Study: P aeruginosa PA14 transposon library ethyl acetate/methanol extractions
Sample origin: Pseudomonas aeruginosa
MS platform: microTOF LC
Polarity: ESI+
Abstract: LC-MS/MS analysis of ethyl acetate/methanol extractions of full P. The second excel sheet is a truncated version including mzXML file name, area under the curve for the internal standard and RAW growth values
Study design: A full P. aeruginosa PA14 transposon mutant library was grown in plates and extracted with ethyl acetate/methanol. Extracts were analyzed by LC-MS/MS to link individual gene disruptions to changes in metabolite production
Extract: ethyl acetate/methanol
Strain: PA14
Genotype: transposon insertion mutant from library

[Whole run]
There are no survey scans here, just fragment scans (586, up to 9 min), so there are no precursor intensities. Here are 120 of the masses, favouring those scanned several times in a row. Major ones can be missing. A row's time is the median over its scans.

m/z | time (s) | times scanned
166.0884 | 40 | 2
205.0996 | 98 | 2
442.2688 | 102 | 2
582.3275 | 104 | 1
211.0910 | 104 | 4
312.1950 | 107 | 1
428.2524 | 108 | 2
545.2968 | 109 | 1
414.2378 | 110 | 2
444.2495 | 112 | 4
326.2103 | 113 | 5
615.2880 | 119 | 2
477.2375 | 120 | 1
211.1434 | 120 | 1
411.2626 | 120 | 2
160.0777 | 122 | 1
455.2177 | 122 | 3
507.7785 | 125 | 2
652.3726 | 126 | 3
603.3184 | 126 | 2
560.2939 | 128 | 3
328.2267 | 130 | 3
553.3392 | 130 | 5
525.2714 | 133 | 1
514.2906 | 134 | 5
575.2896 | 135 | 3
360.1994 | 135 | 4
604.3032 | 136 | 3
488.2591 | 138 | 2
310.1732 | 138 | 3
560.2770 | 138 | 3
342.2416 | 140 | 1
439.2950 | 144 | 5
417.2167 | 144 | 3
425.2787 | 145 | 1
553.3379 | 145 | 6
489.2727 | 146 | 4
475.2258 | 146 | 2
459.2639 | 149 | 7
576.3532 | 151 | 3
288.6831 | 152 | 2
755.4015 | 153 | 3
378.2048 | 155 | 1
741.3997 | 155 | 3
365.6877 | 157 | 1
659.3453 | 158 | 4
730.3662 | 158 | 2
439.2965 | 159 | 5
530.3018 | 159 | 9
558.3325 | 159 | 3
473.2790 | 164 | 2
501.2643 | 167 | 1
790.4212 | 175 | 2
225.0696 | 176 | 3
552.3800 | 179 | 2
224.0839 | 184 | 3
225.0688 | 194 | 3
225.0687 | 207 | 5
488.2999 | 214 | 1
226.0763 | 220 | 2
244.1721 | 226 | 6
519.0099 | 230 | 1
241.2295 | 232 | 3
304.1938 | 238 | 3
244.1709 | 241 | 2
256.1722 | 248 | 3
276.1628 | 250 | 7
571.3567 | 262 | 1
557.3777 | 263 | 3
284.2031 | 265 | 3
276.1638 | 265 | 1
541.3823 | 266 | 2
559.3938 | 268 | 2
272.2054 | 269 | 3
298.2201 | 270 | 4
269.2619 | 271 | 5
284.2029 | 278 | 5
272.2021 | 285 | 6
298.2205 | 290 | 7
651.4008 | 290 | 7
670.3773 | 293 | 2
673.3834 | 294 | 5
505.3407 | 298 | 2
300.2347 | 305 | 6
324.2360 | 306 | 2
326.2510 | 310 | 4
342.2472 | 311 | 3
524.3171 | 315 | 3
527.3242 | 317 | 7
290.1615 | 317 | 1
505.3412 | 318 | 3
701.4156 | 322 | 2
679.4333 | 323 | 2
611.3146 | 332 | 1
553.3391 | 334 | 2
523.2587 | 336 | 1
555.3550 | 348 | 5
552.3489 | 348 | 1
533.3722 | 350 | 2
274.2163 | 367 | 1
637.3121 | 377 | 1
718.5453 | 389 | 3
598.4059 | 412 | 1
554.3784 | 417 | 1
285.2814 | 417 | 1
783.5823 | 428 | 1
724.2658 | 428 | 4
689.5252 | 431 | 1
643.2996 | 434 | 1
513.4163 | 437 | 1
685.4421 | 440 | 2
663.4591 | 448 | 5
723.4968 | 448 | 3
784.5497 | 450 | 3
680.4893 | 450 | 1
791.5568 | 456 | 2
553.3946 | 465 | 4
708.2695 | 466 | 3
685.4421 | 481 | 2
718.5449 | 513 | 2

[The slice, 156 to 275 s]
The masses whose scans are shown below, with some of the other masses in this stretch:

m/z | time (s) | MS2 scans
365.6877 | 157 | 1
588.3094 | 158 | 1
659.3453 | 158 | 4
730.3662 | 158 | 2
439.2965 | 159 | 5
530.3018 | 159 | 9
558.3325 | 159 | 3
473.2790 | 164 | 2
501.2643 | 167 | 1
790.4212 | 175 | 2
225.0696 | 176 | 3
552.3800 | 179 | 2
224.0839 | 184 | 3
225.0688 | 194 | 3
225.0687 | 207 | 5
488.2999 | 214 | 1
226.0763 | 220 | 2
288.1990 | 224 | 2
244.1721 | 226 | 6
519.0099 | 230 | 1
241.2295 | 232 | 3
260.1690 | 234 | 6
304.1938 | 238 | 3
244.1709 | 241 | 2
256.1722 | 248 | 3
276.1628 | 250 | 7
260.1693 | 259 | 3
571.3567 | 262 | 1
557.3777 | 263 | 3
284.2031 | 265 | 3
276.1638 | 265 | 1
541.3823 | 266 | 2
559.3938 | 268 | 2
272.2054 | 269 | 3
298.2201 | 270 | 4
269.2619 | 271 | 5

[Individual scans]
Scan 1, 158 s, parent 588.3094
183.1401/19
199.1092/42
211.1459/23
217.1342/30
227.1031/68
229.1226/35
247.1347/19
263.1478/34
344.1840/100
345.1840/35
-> Likely formula C29H41N5O8 ([M+H]+, ion C29H42N5O8+). This scan alone may not settle the call.
Assigned peaks: 247.1347 C15H19O3+; 229.1226 C15H17O2+; 227.1031 C10H15N2O4+; 217.1342 C13H17N2O+; 199.1092 C9H15N2O3+; 183.1401 C11H19O2+

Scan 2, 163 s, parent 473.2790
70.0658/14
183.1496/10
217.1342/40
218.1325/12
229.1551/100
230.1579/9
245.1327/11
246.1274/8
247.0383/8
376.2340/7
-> Likely formula C25H36N4O5 ([M+H]+, ion C25H37N4O5+). Class: Polypeptides. This scan alone may not settle the call.
Assigned peaks: 246.1274 C18H16N+; 245.1327 C19H17+; 229.1551 C11H21N2O3+; 217.1342 C13H17N2O+; 183.1496 C10H19N2O+; 70.0658 C4H8N+
Structure candidates for C25H36N4O5 [M+H]+, most likely first: CCC(C)C(NC(=O)C1CCCN1C(=O)C(Cc1ccccc1)NC(=O)C1CCCN1)C(=O)O (in silico), p=0.17; CC(C)CC(NC(=O)C1CCCN1C(=O)C(Cc1ccccc1)NC(=O)C1CCCN1)C(=O)O (in silico), p=0.03; none of these, p=0.80

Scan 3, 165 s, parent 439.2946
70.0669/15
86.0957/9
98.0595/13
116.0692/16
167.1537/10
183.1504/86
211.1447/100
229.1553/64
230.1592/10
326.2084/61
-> Likely formula C22H38N4O5 ([M+H]+, ion C22H39N4O5+). This scan alone may not settle the call.
Assigned peaks: 229.1553 C11H21N2O3+; 211.1447 C11H19N2O2+; 183.1504 C10H19N2O+; 167.1537 C10H19N2+; 98.0595 C5H8NO+; 86.0957 C5H12N+; 70.0669 C4H8N+

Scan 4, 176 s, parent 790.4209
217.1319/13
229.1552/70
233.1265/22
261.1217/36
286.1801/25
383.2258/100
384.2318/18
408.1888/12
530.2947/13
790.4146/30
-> Likely formula C41H55N7O9 ([M+H]+, ion C41H56N7O9+). This scan alone may not settle the call.
Assigned peaks: 790.4146 C41H56N7O9+ precursor; 229.1552 C11H21N2O3+
Structure candidates for C41H55N7O9 [M+H]+, most likely first: CCC(C)C(NC(=O)C1CCCN1C(=O)CNC(=O)C1CCCN1C(=O)C(Cc1ccccc1)NC(=O)C1CCCN1C(=O)C(N)Cc1ccc(O)cc1)C(=O)O, p=0.44; none of these, p=0.56

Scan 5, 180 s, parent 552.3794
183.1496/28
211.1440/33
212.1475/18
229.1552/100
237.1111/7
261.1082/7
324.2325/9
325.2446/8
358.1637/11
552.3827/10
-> Tentative composition C28H50N5O6+.
Assigned peaks: 261.1082 C10H17N2O6+; 229.1552 C11H21N2O3+; 211.1440 C11H19N2O2+; 183.1496 C10H19N2O+
Structure candidates for C28H49N5O6 [M+H]+, most likely first: CCC(C)C(N)C(=O)N1CCCC1C(=O)NC(C(=O)N1CCCC1C(=O)NC(C(=O)O)C(C)CC)C(C)CC (in silico), p=0.20; none of these, p=0.80

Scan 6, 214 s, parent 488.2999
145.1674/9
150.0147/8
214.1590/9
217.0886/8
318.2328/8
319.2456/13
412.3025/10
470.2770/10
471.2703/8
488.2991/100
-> Tentatively glycocholic acid, CC(CCC(=O)NCC(=O)O)C1CCC2C3C(O)CC4CC(O)CCC4(C)C3CC(O)C12C or a related isomer (C26H43NO6, [M+Na]+). This scan alone may not settle the call.
Assigned peaks: 488.2991 C26H43NNaO6+ precursor; 471.2703 C26H40NaO6+ (loss of NH3); 150.0147 C5H5NNaO3+

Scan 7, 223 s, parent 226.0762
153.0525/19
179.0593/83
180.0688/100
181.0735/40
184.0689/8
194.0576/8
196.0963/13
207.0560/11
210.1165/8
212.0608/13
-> Probably not a sample metabolite as such: calcium adduct ion, CaC6H18O6+. This scan alone may not settle the call.

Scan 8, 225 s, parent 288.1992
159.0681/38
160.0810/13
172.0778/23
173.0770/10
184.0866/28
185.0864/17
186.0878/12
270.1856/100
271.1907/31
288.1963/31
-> Tentative composition C18H26NO2+. This scan alone may not settle the call.
Assigned peaks: 288.1963 C18H26NO2+ precursor; 270.1856 C18H24NO+ (loss of H2O)

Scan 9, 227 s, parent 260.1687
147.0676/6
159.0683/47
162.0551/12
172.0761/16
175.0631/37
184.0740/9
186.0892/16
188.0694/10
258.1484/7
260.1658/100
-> Probably not a sample metabolite as such: calcium adduct ion, CaC15H26N+.

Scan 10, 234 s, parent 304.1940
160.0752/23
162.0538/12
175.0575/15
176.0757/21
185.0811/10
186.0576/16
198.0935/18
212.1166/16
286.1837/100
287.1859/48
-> Composition C18H26NO3+; not identified further. This scan alone may not settle the call.

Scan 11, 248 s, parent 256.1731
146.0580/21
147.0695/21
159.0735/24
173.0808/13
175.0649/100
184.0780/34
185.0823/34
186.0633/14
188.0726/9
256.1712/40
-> Probably not a sample metabolite as such: calcium adduct ion, CaC13H28O2+.

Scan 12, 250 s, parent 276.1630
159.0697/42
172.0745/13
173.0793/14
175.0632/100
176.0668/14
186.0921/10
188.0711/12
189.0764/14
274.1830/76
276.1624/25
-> Tentative composition C16H22NO3+. This scan alone may not settle the call.
Assigned peaks: 276.1624 C16H22NO3+ precursor; 188.0711 C11H10NO2+ (loss of C5H12O); 186.0921 C12H12NO+ (loss of C4H10O2); 172.0745 C11H10NO+ (loss of C5H12O2)
Structure candidates, most likely first: 2-heptyl-1,3-dihydroxyquinolin-4-one, CCCCCCCc1c(O)c(=O)c2ccccc2n1O as [M+H]+, p=0.09; 1-hydroxy-2-(7-hydroxyheptyl)quinolin-1-ium-4-ol, OCCCCCCCc1cc(O)c2ccccc2[n+]1O as [M+H]+, p=0.07; 3-hydroxy-2-(7-hydroxyheptyl)-1H-quinolin-4-one, OCCCCCCCc1nc2ccccc2c(O)c1O as [M+H]+ (in silico), p=0.07; none of these, p=0.77

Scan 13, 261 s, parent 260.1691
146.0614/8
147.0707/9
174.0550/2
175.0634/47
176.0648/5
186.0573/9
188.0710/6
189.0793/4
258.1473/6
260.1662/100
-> Likely formula C16H21NO2 ([M+H]+, ion C16H22NO2+).
Assigned peaks: 260.1662 C16H22NO2+ precursor; 188.0710 C11H10NO2+ (loss of C5H12); 174.0550 C10H8NO2+ (loss of C6H14); 146.0614 C9H8NO+ (loss of C7H14O)
Structure candidates for C16H21NO2 [M+H]+, most likely first: 2-heptyl-3-hydroxy-4(1H)-Quinolone, CCCCCCCc1nc2ccccc2c(O)c1O, p=0.25; none of these, p=0.75

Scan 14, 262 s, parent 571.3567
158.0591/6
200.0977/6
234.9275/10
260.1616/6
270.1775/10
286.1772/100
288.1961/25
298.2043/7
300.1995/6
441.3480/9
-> Tentative composition C36H47N2O4+. Another ion of the same compound would help confirm this.
Assigned peaks: 288.1961 C18H26NO2+; 286.1772 C18H24NO2+; 260.1616 C16H22NO2+; 158.0591 C10H8NO+

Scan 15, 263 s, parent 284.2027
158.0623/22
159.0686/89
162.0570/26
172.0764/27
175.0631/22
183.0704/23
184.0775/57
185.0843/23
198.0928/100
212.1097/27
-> Likely formula C19H25NO ([M+H]+, ion C19H26NO+).
Assigned peaks: 198.0928 C13H12NO+ (loss of C6H14); 184.0775 C12H10NO+ (loss of C7H16); 172.0764 C11H10NO+ (loss of C8H16)

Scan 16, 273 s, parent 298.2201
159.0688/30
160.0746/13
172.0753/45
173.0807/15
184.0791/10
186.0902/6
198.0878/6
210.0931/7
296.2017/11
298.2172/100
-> Tentative composition C20H28NO+. This scan alone may not settle the call.
Assigned peaks: 298.2172 C20H28NO+ precursor; 186.0902 C12H12NO+ (loss of C8H16); 172.0753 C11H10NO+ (loss of C9H18)

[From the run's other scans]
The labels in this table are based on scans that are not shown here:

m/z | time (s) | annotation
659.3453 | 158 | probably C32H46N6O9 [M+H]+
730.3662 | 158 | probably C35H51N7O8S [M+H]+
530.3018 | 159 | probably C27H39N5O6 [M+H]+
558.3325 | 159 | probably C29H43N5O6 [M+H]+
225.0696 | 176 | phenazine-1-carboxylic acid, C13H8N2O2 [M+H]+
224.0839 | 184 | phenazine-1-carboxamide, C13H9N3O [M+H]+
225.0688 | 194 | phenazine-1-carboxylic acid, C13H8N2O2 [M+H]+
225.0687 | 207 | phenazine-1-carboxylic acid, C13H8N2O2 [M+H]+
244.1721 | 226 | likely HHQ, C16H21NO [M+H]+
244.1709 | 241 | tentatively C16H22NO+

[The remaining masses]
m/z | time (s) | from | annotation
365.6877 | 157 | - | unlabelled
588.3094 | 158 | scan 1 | probably C29H41N5O8 [M+H]+
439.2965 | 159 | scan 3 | probably C22H38N4O5 [M+H]+
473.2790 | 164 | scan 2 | probably C25H36N4O5 [M+H]+
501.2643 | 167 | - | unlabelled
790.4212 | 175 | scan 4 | probably C41H55N7O9 [M+H]+
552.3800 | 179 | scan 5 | tentatively C28H50N5O6+
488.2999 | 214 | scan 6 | tentatively glycocholic acid or an isomer, C26H43NO6 [M+Na]+
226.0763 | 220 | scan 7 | probably a calcium adduct ion
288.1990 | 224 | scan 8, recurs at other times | tentatively C18H26NO2+ (perhaps background, or a peak's tail)
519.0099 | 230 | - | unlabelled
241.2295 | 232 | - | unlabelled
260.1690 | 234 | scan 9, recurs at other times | probably a calcium adduct ion (perhaps background, or a peak's tail)
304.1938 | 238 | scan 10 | probably C18H26NO3+
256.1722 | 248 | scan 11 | probably a calcium adduct ion
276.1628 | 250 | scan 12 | tentatively C16H22NO3+
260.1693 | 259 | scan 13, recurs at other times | probably C16H21NO2 [M+H]+ (perhaps background, or a peak's tail)
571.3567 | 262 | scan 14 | tentatively C36H47N2O4+
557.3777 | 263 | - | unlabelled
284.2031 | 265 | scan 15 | probably C19H25NO [M+H]+
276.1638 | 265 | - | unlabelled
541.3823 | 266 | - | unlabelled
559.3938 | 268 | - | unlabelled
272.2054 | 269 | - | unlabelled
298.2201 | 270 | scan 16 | tentatively C20H28NO+
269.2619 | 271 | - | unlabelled